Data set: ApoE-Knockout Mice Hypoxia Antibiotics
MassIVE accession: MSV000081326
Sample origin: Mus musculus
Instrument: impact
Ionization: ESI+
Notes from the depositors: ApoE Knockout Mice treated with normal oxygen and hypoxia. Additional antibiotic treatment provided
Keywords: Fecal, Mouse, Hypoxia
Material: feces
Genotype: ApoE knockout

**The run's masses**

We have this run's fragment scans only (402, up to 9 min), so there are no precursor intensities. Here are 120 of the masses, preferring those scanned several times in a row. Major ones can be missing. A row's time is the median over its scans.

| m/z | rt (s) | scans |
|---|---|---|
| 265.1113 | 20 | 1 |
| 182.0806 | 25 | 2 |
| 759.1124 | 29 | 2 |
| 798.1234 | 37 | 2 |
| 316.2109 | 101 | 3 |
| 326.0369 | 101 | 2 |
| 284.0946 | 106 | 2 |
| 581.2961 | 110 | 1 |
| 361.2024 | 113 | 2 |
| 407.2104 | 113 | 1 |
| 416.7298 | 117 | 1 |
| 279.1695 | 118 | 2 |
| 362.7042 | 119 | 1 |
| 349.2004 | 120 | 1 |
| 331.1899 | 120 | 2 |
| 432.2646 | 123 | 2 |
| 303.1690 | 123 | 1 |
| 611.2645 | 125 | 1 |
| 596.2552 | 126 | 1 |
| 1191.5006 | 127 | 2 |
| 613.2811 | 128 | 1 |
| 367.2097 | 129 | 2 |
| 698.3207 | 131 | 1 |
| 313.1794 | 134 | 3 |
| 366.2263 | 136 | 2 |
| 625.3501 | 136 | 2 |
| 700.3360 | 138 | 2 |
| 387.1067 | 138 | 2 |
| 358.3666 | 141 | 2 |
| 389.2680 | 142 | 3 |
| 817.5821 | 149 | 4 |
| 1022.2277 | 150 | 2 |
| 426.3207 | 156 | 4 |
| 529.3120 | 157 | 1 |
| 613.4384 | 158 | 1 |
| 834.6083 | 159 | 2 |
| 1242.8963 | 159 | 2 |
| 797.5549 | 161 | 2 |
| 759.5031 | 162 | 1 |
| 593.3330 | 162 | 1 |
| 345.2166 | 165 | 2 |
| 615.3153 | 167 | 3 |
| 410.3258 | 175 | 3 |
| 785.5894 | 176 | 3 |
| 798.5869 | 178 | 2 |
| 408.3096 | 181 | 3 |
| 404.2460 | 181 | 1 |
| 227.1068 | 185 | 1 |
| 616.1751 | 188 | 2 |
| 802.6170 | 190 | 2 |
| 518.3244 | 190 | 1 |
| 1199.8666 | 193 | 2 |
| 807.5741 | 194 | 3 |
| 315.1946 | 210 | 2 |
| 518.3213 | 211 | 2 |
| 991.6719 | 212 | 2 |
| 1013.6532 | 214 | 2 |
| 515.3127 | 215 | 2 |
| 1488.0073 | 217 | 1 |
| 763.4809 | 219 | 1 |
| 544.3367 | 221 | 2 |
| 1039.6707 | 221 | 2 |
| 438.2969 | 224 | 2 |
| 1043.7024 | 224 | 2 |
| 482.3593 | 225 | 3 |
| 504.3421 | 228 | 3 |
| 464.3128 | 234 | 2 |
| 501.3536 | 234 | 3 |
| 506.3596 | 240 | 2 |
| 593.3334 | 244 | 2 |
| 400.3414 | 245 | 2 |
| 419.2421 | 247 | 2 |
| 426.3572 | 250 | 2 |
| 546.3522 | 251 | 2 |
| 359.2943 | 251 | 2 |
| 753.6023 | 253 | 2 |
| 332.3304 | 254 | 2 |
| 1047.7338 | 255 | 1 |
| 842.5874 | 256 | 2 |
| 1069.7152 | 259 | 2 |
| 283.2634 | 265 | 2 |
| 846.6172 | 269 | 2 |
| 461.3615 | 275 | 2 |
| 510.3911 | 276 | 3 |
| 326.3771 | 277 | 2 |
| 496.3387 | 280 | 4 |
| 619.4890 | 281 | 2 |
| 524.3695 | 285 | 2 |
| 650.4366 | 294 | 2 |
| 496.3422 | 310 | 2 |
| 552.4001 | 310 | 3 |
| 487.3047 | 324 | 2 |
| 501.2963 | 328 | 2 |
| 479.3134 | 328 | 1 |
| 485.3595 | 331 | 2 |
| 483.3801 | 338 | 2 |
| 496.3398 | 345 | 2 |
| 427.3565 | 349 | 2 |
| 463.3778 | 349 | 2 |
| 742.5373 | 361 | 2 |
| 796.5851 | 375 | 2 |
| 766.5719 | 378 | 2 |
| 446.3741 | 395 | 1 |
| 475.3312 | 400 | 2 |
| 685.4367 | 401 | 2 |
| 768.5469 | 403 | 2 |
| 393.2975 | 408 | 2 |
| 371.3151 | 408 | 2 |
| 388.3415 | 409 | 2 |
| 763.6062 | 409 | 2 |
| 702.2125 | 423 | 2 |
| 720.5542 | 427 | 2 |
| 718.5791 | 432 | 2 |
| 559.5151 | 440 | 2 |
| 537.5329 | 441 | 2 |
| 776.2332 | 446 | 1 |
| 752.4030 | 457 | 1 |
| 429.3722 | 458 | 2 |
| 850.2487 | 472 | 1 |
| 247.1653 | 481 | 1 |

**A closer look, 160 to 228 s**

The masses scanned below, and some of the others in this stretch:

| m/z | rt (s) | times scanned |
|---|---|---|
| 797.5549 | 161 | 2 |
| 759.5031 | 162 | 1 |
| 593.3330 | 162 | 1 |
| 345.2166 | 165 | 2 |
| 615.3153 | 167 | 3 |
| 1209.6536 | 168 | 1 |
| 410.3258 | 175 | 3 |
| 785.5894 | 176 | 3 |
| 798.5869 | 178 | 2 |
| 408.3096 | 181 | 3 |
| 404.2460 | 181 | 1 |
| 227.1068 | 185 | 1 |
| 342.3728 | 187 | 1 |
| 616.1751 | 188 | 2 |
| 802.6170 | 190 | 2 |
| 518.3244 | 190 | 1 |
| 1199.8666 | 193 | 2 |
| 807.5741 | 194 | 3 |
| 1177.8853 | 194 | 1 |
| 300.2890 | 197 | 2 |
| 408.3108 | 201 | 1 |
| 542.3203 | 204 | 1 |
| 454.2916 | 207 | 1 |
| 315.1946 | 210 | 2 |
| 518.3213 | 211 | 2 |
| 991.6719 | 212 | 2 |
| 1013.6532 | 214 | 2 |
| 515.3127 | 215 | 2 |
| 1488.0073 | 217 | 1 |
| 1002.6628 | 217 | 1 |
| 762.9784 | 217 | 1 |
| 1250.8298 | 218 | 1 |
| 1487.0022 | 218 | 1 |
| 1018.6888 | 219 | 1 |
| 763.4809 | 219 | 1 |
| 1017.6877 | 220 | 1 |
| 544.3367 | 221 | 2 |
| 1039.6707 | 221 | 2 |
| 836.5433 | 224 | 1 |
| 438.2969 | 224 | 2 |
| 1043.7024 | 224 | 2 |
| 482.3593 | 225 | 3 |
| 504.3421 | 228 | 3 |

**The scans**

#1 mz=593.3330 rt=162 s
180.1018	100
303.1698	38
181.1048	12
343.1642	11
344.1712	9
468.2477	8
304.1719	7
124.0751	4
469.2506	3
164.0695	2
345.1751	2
Tentatively Urobilinogen, CCC1=C(C)C(Cc2[nH]c(Cc3[nH]c(CC4NC(=O)C(C)=C4CC)c(C)c3CCC(=O)O)c(CCC(=O)O)c2C)NC1=O (C33H44N4O6, [M+H]+). Class: Tetrapyrroles and derivatives.
Ranked candidates for C33H44N4O6 [M+H]+:
Urobilinogen, CCC1=C(C)C(Cc2[nH]c(Cc3[nH]c(CC4NC(=O)C(C)=C4CC)c(C)c3CCC(=O)O)c(CCC(=O)O)c2C)NC1=O 65%
CCC1=C(C)C(Cc2[nH]c(Cc3[nH]c(CC4NC(=O)C(CC)=C4C)c(C)c3CCC(=O)O)c(CCC(=O)O)c2C)NC1=O 6%
other 29%
Peaks:
180.1018: C10H14NO2+
303.1698: C17H23N2O3+
343.1642: C19H23N2O4+
468.2477: C26H34N3O5+ (C7H11NO lost)

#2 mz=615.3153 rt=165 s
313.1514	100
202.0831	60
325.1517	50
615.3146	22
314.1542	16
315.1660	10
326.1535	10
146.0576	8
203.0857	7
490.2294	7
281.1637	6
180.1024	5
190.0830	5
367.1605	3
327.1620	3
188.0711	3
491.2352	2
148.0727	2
Appears at about the same time as scan 1, and together they fit one molecule, C33H44N4O6, as [M+H]+ there and [M+Na]+ here. [M+Na]+ of C33H44N4O6, probably Urobilinogen, CCC1=C(C)C(Cc2[nH]c(Cc3[nH]c(CC4NC(=O)C(C)=C4CC)c(C)c3CCC(=O)O)c(CCC(=O)O)c2C)NC1=O. Class: Tetrapyrroles and derivatives.
Ranked candidates for C33H44N4O6 [M+Na]+:
Urobilinogen, CCC1=C(C)C(Cc2[nH]c(Cc3[nH]c(CC4NC(=O)C(C)=C4CC)c(C)c3CCC(=O)O)c(CCC(=O)O)c2C)NC1=O 71%
CCC1=C(C)C(Cc2[nH]c(Cc3[nH]c(CC4NC(=O)C(CC)=C4C)c(C)c3CCC(=O)O)c(CCC(=O)O)c2C)NC1=O 8%
other 21%
Peaks:
146.0576: C7H9NNaO+
190.0830: C9H13NNaO2+
202.0831: C10H13NNaO2+
281.1637: C18H21N2O+
615.3146: precursor

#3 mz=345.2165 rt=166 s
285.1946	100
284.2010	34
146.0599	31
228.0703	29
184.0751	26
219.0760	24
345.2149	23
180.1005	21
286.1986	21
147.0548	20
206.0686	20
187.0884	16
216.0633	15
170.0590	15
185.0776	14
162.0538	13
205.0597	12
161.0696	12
C20H29N2O3+; most likely C20H28N2O3 as [M+H]+. No structure assigned. This scan alone may not settle the call.
Peaks:
146.0599: C9H8NO+ (C11H21NO2 lost)
147.0548: C8H7N2O+ (C12H22O2 lost)
161.0696: C9H9N2O+ (C11H20O2 lost)
162.0538: C9H8NO2+ (C11H21NO lost)
170.0590: C11H8NO+ (C9H21NO2 lost)
180.1005: C10H14NO2+ (C10H15NO lost)
184.0751: C12H10NO+ (C8H19NO2 lost)
205.0597: C10H9N2O3+ (C10H20 lost)
206.0686: C10H10N2O3+•
216.0633: C12H10NO3+ (C8H19N lost)
219.0760: C11H11N2O3+ (C9H18 lost)
284.2010: C19H26NO+ (CH3NO2 lost)
285.1946: C18H25N2O+ (C2H4O2 lost)
345.2149: precursor

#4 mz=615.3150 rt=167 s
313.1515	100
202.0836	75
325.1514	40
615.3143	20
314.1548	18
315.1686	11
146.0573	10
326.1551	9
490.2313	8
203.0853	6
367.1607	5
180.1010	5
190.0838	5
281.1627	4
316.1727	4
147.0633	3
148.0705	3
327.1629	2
Appears at about the same time as scan 1, and together they fit one molecule, C33H44N4O6, as [M+H]+ there and [M+Na]+ here. [M+Na]+ of C33H44N4O6, probably Urobilinogen, CCC1=C(C)C(Cc2[nH]c(Cc3[nH]c(CC4NC(=O)C(C)=C4CC)c(C)c3CCC(=O)O)c(CCC(=O)O)c2C)NC1=O. Class: Tetrapyrroles and derivatives.
Ranked candidates for C33H44N4O6 [M+Na]+:
Urobilinogen, CCC1=C(C)C(Cc2[nH]c(Cc3[nH]c(CC4NC(=O)C(C)=C4CC)c(C)c3CCC(=O)O)c(CCC(=O)O)c2C)NC1=O 72%
CCC1=C(C)C(Cc2[nH]c(Cc3[nH]c(CC4NC(=O)C(CC)=C4C)c(C)c3CCC(=O)O)c(CCC(=O)O)c2C)NC1=O 8%
other 20%
Peaks:
146.0573: C7H9NNaO+
180.1010: C10H14NO2+
190.0838: C9H13NNaO2+
202.0836: C10H13NNaO2+
615.3143: precursor

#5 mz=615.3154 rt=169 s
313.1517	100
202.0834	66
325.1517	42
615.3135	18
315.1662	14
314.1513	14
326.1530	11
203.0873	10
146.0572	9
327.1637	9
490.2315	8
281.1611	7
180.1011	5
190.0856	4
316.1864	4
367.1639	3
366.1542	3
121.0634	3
Appears at about the same time as scan 1, and the two masses fit one molecule, C33H44N4O6, as [M+H]+ there and [M+Na]+ here. [M+Na]+ of C33H44N4O6, probably Urobilinogen, CCC1=C(C)C(Cc2[nH]c(Cc3[nH]c(CC4NC(=O)C(C)=C4CC)c(C)c3CCC(=O)O)c(CCC(=O)O)c2C)NC1=O. Class: Tetrapyrroles and derivatives.
Ranked candidates for C33H44N4O6 [M+Na]+:
Urobilinogen, CCC1=C(C)C(Cc2[nH]c(Cc3[nH]c(CC4NC(=O)C(C)=C4CC)c(C)c3CCC(=O)O)c(CCC(=O)O)c2C)NC1=O 71%
CCC1=C(C)C(Cc2[nH]c(Cc3[nH]c(CC4NC(=O)C(CC)=C4C)c(C)c3CCC(=O)O)c(CCC(=O)O)c2C)NC1=O 8%
other 21%
Peaks:
146.0572: C7H9NNaO+
180.1011: C10H14NO2+
190.0856: C11H12NO2+
202.0834: C10H13NNaO2+
615.3135: precursor

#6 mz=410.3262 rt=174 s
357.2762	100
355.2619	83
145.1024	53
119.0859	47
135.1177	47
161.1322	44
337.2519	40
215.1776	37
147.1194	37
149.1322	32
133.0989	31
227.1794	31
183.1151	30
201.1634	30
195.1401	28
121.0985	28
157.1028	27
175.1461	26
Composition C24H44NO4+; not identified further.

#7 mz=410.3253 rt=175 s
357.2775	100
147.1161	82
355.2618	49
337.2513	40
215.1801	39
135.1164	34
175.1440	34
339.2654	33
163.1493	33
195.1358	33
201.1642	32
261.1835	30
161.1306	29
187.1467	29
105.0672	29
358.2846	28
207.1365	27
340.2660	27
Composition C24H44NO4+; not identified further. Class: Steroids and steroid derivatives.
Peaks:
135.1164: C10H15+
147.1161: C11H15+
187.1467: C14H19+
195.1358: C12H19O2+
201.1642: C15H21+
207.1365: C13H19O2+
339.2654: C24H35O+
357.2775: C24H37O2+ (2 H2O + NH3 lost)
358.2846: C24H38O2+•

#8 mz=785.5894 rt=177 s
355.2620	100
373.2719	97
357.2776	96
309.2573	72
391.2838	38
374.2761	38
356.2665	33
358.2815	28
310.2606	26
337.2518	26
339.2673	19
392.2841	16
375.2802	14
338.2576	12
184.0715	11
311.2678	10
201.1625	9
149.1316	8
Ion formula probably C48H81O8+.
Peaks:
149.1316: C11H17+
201.1625: C15H21+
309.2573: C23H33+
337.2518: C24H33O+
339.2673: C24H35O+
355.2620: C24H35O2+
357.2776: C24H37O2+
373.2719: C24H37O3+
391.2838: C24H39O4+

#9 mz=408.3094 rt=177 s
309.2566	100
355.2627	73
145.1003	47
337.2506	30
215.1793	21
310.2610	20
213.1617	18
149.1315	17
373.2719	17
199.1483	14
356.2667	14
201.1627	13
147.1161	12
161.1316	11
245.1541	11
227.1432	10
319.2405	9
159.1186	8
Tentatively 12-Ketolithocholic acid, CC(CCC(=O)O)C1CCC2C3CCC4CC(O)CCC4(C)C3CC(=O)C12C (C24H38O4, [M+NH4]+). Class: Steroids and steroid derivatives.
Ranked candidates for C24H38O4 [M+NH4]+:
12-Ketolithocholic acid, CC(CCC(=O)O)C1CCC2C3CCC4CC(O)CCC4(C)C3CC(=O)C12C 56%
7beta-Hydroxy-12-oxo-5beta-cholan-24-oic Acid, CC(CCC(=O)O)C1CCC2C3C(O)CC4CCCCC4(C)C3CC(=O)C12C 7%
3a,7k-chenodeoxy-cholic-acid, CC(CCC(=O)O)C1CCC2C3C(=O)CC4CC(O)CCC4(C)C3CCC12C 6%
other 31%
Peaks:
145.1003: C11H13+
147.1161: C11H15+
149.1315: C11H17+
161.1316: C12H17+
199.1483: C15H19+
201.1627: C15H21+
213.1617: C16H21+
215.1793: C16H23+ (C8H19NO4 lost)
309.2566: C23H33+
319.2405: C24H31+
337.2506: C24H33O+
355.2627: C24H35O2+ (2 H2O + NH3 lost)
373.2719: C24H37O3+ (H2O + NH3 lost)

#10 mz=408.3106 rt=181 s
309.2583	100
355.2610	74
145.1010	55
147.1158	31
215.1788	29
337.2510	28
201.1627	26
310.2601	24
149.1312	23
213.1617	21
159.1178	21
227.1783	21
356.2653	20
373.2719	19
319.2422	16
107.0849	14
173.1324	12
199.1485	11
Tentatively 12-Ketolithocholic acid, CC(CCC(=O)O)C1CCC2C3CCC4CC(O)CCC4(C)C3CC(=O)C12C (C24H38O4, [M+NH4]+). Class: Steroids and steroid derivatives.
Ranked candidates for C24H38O4 [M+NH4]+:
12-Ketolithocholic acid, CC(CCC(=O)O)C1CCC2C3CCC4CC(O)CCC4(C)C3CC(=O)C12C 55%
7beta-Hydroxy-12-oxo-5beta-cholan-24-oic Acid, CC(CCC(=O)O)C1CCC2C3C(O)CC4CCCCC4(C)C3CC(=O)C12C 7%
3a,7k-chenodeoxy-cholic-acid, CC(CCC(=O)O)C1CCC2C3C(=O)CC4CC(O)CCC4(C)C3CCC12C 6%
other 32%
Peaks:
107.0849: C8H11+
145.1010: C11H13+
147.1158: C11H15+
149.1312: C11H17+
173.1324: C13H17+
199.1485: C15H19+
201.1627: C15H21+
213.1617: C16H21+
215.1788: C16H23+ (C8H19NO4 lost)
309.2583: C23H33+
319.2422: C24H31+
337.2510: C24H33O+
355.2610: C24H35O2+ (2 H2O + NH3 lost)
373.2719: C24H37O3+ (H2O + NH3 lost)

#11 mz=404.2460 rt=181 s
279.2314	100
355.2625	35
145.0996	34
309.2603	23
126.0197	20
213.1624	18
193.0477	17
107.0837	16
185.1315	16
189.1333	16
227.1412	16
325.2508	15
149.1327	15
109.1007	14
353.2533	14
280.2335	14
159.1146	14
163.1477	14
Tentatively the lipid FA 18:2;O amide of taurine (C20H37NO5S, [M+H]+). This scan alone may not settle the call.
Peaks:
109.1007: C8H13+
145.0996: C11H13+
149.1327: C11H17+
163.1477: C12H19+
185.1315: C14H17+
193.0477: C10H9O4+
213.1624: C16H21+
279.2314: C18H31O2+ (C2H7NO3S lost)
353.2533: C20H35NO4+•

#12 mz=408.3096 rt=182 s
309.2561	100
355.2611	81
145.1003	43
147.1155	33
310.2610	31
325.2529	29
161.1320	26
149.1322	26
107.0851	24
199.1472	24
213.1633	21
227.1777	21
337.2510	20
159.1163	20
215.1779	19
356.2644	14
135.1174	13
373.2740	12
Tentatively 12-Ketolithocholic acid, CC(CCC(=O)O)C1CCC2C3CCC4CC(O)CCC4(C)C3CC(=O)C12C (C24H38O4, [M+NH4]+). Class: Steroids and steroid derivatives.
Ranked candidates for C24H38O4 [M+NH4]+:
12-Ketolithocholic acid, CC(CCC(=O)O)C1CCC2C3CCC4CC(O)CCC4(C)C3CC(=O)C12C 55%
7beta-Hydroxy-12-oxo-5beta-cholan-24-oic Acid, CC(CCC(=O)O)C1CCC2C3C(O)CC4CCCCC4(C)C3CC(=O)C12C 7%
3a,7k-chenodeoxy-cholic-acid, CC(CCC(=O)O)C1CCC2C3C(=O)CC4CC(O)CCC4(C)C3CCC12C 6%
other 32%
Peaks:
107.0851: C8H11+
145.1003: C11H13+
147.1155: C11H15+
149.1322: C11H17+
159.1163: C12H15+
161.1320: C12H17+
199.1472: C15H19+
213.1633: C16H21+
215.1779: C16H23+ (C8H19NO4 lost)
309.2561: C23H33+
325.2529: C23H33O+
337.2510: C24H33O+
355.2611: C24H35O2+ (2 H2O + NH3 lost)
373.2740: C24H37O3+ (H2O + NH3 lost)

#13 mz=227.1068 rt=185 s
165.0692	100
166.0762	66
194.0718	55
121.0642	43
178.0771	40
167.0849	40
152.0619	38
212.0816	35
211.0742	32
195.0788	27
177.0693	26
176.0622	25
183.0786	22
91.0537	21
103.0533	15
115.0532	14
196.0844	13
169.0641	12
Tentatively Pinosylvin methyl ether, COc1cc(O)cc(C=Cc2ccccc2)c1 (C15H14O2, [M+H]+).
Ranked candidates for C15H14O2 [M+H]+:
Pinosylvin methyl ether, COc1cc(O)cc(C=Cc2ccccc2)c1 62%
5-methoxy-2-[(E)-2-phenylethenyl]phenol, COc1ccc(C=Cc2ccccc2)c(O)c1 6%
other 32%
Peaks:
91.0537: C7H7+ (C8H8O2 lost)
103.0533: C8H7+ (C7H8O2 lost)
115.0532: C9H7+ (C6H8O2 lost)
121.0642: C8H9O+ (C7H6O lost)
152.0619: C12H8+•
165.0692: C13H9+ (C2H6O2 lost)
166.0762: C13H10+•
167.0849: C13H11+ (C2H4O2 lost)
169.0641: C12H9O+ (C3H6O lost)
176.0622: C14H8+•
177.0693: C14H9+
178.0771: C14H10+•
183.0786: C13H11O+ (C2H4O lost)
194.0718: C14H10O+•
195.0788: C14H11O+ (CH4O lost)
211.0742: C14H11O2+ (CH4 lost)
212.0816: C14H12O2+•

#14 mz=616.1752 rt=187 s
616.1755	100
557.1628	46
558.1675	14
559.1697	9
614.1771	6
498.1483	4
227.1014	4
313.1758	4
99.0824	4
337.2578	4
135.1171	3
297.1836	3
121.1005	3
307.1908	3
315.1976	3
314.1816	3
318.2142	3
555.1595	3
Low-mass fragments fit 135.1171 C10H15+, 121.1005 C9H13+. No confident formula. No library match.

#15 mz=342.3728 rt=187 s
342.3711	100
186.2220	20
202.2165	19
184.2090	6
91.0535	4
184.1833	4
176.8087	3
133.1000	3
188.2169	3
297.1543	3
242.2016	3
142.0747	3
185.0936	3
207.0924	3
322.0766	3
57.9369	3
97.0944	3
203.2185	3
Ion formula probably C22H48NO+.

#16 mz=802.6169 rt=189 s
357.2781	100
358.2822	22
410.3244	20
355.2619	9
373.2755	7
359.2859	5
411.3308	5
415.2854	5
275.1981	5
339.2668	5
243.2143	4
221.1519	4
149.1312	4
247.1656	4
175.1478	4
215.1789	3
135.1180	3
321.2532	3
[2M+NH4]+ of C24H40O4; probably Deoxycholic acid, CC(CCC(=O)O)C1CCC2C3CCC4CC(O)CCC4(C)C3CC(O)C12C or a near isomer. Class: Steroids and steroid derivatives. This ion alone may not settle the call.
Peaks:
221.1519: C14H21O2+
275.1981: C18H27O2+
339.2668: C24H35O+
355.2619: C24H35O2+
357.2781: C24H37O2+
410.3244: C24H44NO4+

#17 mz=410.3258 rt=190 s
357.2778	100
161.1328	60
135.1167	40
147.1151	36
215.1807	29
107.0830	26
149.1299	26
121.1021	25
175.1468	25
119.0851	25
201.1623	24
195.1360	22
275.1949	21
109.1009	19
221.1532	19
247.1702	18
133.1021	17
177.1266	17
[M+NH4]+ of C24H40O4; probably Deoxycholic acid, CC(CCC(=O)O)C1CCC2C3CCC4CC(O)CCC4(C)C3CC(O)C12C or a near isomer. Class: Steroids and steroid derivatives.
Ranked candidates for C24H40O4 [M+NH4]+:
Deoxycholic acid, CC(CCC(=O)O)C1CCC2C3CCC4CC(O)CCC4(C)C3CC(O)C12C 39%
Hyodeoxycholic acid, CC(CCC(=O)O)C1CCC2C3CC(O)C4CC(O)CCC4(C)C3CCC12C 8%
ChenoDeoxyCholic acid, CC(CCC(=O)O)C1CCC2C3C(O)CC4CC(O)CCC4(C)C3CCC12C 8%
CC(CCC(=O)O)C1CCC2C3CCC4CC(O)CCC4(C)C3C(O)CC12C 4%
11beta,12beta-Dihydroxy-5beta-cholan-24-oic Acid, CC(CCC(=O)O)C1CCC2C3CCC4CCCCC4(C)C3C(O)C(O)C12C 4%
other 37%
Peaks:
109.1009: C8H13+
119.0851: C9H11+
135.1167: C10H15+
147.1151: C11H15+
161.1328: C12H17+
175.1468: C13H19+
177.1266: C12H17O+
195.1360: C12H19O2+
201.1623: C15H21+
221.1532: C14H21O2+ (C10H23NO2 lost)
357.2778: C24H37O2+ (2 H2O + NH3 lost)

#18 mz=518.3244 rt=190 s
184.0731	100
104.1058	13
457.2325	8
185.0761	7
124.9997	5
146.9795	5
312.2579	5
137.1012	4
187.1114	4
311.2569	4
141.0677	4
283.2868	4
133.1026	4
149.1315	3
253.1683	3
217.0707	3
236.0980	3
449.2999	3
Probably LPC 18:3, C26H48NO7P, as [M+H]+.
Peaks:
104.1058: C5H14NO+
124.9997: C2H6O4P+
184.0731: C5H15NO4P+
187.1114: C13H15O+
311.2569: C19H35O3+

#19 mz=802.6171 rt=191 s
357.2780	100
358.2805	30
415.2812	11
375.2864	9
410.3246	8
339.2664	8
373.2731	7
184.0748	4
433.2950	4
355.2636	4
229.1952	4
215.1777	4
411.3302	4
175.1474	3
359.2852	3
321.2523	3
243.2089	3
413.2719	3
[2M+NH4]+ of C24H40O4; probably ChenoDeoxyCholic acid, CC(CCC(=O)O)C1CCC2C3C(O)CC4CC(O)CCC4(C)C3CCC12C or a near isomer. This ion alone may not settle the call.
Peaks:
184.0748: C12H10NO+
339.2664: C24H35O+
355.2636: C24H35O2+
357.2780: C24H37O2+
373.2731: C24H37O3+
375.2864: C24H39O3+
410.3246: C24H44NO4+
415.2812: C26H39O4+

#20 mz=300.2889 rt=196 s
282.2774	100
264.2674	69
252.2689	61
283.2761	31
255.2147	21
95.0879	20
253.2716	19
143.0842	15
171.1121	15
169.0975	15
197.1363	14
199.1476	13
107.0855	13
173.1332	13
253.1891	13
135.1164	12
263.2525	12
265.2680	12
Tentatively the lipid SPB 18:1;O2 (C18H37NO2, [M+H]+).
Peaks:
107.0855: C8H11+
135.1164: C10H15+
252.2689: C17H34N+ (CH4O2 lost)
264.2674: C18H34N+ (2 H2O lost)
282.2774: C18H36NO+ (H2O lost)

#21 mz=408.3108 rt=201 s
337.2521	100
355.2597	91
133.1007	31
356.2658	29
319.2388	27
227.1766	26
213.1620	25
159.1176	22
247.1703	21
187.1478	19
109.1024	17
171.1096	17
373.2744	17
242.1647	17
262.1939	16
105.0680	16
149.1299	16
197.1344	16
Composition C24H42NO4+; not identified further. This scan alone may not settle the call.

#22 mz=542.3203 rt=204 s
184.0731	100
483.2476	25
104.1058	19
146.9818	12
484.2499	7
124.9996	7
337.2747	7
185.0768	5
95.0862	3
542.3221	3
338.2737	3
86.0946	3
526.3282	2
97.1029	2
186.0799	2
Ion formula probably C26H50NNaO7P+. Class: Glycerophospholipids.
Peaks:
104.1058: C5H14NO+
146.9818: C2H5NaO4P+
483.2476: C23H41NaO7P+ (C3H9N lost)
542.3221: precursor

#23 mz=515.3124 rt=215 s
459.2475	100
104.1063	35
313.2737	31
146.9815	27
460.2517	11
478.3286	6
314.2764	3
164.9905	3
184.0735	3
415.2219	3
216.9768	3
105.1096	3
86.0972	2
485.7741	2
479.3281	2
Mass differences fit C4H8 to 459.2475. Low-mass fragments fit 104.1063 C5H14NO+. No confident formula. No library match.

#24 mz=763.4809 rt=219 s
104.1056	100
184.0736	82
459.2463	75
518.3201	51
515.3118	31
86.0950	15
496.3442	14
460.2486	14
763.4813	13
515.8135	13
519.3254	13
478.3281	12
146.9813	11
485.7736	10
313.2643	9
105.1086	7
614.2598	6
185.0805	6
Low-mass fragments fit 104.1056 C5H14NO+, 86.0950 C5H12N+. No confident formula. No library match.

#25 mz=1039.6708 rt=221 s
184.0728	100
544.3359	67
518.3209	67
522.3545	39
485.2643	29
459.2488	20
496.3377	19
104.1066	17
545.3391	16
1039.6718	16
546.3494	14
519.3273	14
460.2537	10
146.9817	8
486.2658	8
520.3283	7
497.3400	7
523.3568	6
Tentatively the lipid LPC 18:2 (C26H50NO7P, [2M+H]+). This ion alone may not settle the call.
Peaks:
104.1066: C5H14NO+
184.0728: C5H15NO4P+
1039.6718: precursor

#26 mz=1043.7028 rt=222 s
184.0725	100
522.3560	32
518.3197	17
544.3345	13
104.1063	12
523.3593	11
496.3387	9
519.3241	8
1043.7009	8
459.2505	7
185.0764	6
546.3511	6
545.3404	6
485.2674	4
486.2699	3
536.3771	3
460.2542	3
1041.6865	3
Probably LPC 18:1, C26H52NO7P, as [2M+H]+. This ion alone may not settle the call.
Peaks:
104.1063: C5H14NO+
184.0725: C5H15NO4P+
518.3197: C26H49NO7P+
1043.7009: precursor

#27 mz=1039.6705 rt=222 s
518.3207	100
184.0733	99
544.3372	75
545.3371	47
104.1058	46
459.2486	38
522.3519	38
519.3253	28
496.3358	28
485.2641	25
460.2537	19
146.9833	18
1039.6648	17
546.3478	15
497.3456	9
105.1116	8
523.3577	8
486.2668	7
Probably LPC 18:2, C26H50NO7P, as [2M+H]+. This ion alone may not settle the call.
Peaks:
104.1058: C5H14NO+
146.9833: C4H4O4P+
184.0733: C5H15NO4P+
496.3358: C24H51NO7P+
1039.6648: precursor

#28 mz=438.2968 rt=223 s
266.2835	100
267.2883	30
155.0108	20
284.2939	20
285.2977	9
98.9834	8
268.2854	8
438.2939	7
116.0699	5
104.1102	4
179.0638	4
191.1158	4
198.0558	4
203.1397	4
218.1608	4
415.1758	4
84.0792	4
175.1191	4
Probably LPE O-16:1, C21H44NO6P, as [M+H]+. This scan alone may not settle the call.
Peaks:
98.9834: H4O4P+
116.0699: C5H10NO2+
266.2835: C18H36N+ (C3H9O6P lost)
284.2939: C18H38NO+ (C3H7O5P lost)
438.2939: precursor

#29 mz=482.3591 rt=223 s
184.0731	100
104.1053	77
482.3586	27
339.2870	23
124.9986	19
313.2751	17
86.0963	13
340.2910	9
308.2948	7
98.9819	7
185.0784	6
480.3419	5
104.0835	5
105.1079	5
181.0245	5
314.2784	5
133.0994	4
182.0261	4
Probably LPC O-16:0, C24H52NO6P, as [M+H]+.
Peaks:
86.0963: C5H12N+
124.9986: C2H6O4P+
181.0245: C5H10O5P+
184.0731: C5H15NO4P+
313.2751: C22H35N+•
339.2870: C21H39O3+
482.3586: precursor

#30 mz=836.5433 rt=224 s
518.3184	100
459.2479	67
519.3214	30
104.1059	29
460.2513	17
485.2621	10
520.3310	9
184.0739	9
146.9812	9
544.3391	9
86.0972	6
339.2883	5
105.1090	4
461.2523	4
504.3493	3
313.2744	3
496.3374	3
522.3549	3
Ion formula probably C46H79NO10P+. This spectrum alone may not be enough to confirm it.
Peaks:
339.2883: C21H39O3+
485.2621: C25H42O7P+
544.3391: C28H51NO7P+

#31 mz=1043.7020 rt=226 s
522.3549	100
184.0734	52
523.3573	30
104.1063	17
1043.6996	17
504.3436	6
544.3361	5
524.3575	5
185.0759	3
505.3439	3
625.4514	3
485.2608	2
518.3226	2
Composition C52H105N2O14P2+; not identified further. Some main peaks are unassigned, so the spectrum may be mixed.

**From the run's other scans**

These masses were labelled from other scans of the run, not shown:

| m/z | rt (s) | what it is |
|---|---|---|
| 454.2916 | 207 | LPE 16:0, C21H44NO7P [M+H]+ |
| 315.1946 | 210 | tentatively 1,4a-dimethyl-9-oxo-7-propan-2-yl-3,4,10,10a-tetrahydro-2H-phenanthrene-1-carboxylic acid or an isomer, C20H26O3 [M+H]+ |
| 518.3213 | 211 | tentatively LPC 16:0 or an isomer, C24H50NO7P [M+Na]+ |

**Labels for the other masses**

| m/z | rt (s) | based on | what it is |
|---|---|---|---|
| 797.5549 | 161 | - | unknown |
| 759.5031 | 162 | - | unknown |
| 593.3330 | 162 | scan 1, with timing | probably [M+H]+ of the molecule that gives 615.3153 (likely Urobilinogen) |
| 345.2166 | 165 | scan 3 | probably C20H28N2O3 [M+H]+ |
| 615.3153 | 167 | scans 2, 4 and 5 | likely Urobilinogen, C33H44N4O6 [M+Na]+ |
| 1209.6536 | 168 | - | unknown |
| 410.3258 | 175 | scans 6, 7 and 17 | likely Deoxycholic acid or an isomer, C24H40O4 [M+NH4]+ |
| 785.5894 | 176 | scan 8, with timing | probably [2M+H]+ of the molecule that gives 410.3258 (likely Deoxycholic acid or an isomer) |
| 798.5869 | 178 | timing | probably [2M+NH4]+ of the molecule that gives 408.3096 (tentatively 12-Ketolithocholic acid) |
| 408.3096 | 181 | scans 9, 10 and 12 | tentatively 12-Ketolithocholic acid, C24H38O4 [M+NH4]+ |
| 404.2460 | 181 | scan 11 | tentatively FA 18:2;O amide of taurine, C20H37NO5S [M+H]+ |
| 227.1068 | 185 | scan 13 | tentatively Pinosylvin methyl ether, C15H14O2 [M+H]+ |
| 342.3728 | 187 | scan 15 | tentatively C22H48NO+ |
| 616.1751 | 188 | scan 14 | unknown |
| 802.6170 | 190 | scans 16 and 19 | likely Deoxycholic acid or an isomer, C24H40O4 [2M+NH4]+ |
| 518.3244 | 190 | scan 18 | likely LPC 18:3, C26H48NO7P [M+H]+ |
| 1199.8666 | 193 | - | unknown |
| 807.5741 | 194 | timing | probably [2M+Na]+ of the molecule that gives 802.6170 (likely Deoxycholic acid or an isomer) |
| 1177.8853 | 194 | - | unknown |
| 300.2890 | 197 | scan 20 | tentatively SPB 18:1;O2, C18H37NO2 [M+H]+ |
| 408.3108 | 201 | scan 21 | probably C24H42NO4+ |
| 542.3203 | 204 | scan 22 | tentatively C26H50NNaO7P+ |
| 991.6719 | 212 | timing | probably [2M+H]+ of the molecule that gives 518.3213 (tentatively LPC 16:0 or an isomer) |
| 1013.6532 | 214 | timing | probably [2M+Na]+ of the molecule that gives 518.3213 (tentatively LPC 16:0 or an isomer) |
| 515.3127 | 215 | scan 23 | unknown |
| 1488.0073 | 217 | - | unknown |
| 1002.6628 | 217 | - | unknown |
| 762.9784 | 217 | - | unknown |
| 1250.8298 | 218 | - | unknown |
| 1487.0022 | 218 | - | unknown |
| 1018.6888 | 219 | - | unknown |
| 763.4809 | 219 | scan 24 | unknown |
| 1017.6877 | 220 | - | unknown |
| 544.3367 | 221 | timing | probably [M+Na]+ of the molecule that gives 1043.7024 (likely LPC 18:1) |
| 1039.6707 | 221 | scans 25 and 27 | likely LPC 18:2, C26H50NO7P [2M+H]+ |
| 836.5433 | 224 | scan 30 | tentatively C46H79NO10P+ |
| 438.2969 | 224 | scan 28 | likely LPE O-16:1, C21H44NO6P [M+H]+ |
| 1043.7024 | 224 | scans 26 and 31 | likely LPC 18:1, C26H52NO7P [2M+H]+ |
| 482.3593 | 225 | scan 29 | likely LPC O-16:0, C24H52NO6P [M+H]+ |
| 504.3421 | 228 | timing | probably [M+Na]+ of the molecule that gives 482.3593 (likely LPC O-16:0) |

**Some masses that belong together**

- At 167 s, 2 masses probably come from one molecule, likely Urobilinogen (C33H44N4O6): 615.3153 [M+Na]+ and 593.3330 [M+H]+.
- At 175 s, 2 masses probably come from one molecule, likely Deoxycholic acid or an isomer (C24H40O4): 410.3258 [M+NH4]+ and 785.5894 [2M+H]+.
- At 181 s, 2 masses probably come from one molecule, tentatively 12-Ketolithocholic acid (C24H38O4): 408.3096 [M+NH4]+ and 798.5869 [2M+NH4]+.
- At 190 s, 2 masses probably come from one molecule, likely Deoxycholic acid or an isomer (C24H40O4): 802.6170 [2M+NH4]+ and 807.5741 [2M+Na]+.
- At 211 s, 3 masses probably come from one molecule, tentatively LPC 16:0 or an isomer (C24H50NO7P): 518.3213 [M+Na]+, 991.6719 [2M+H]+ and 1013.6532 [2M+Na]+.
- At 224 s, 2 masses probably come from one molecule, likely LPC 18:1 (C26H52NO7P): 1043.7024 [2M+H]+ and 544.3367 [M+Na]+.
- At 225 s, 2 masses probably come from one molecule, likely LPC O-16:0 (C24H52NO6P): 482.3593 [M+H]+ and 504.3421 [M+Na]+.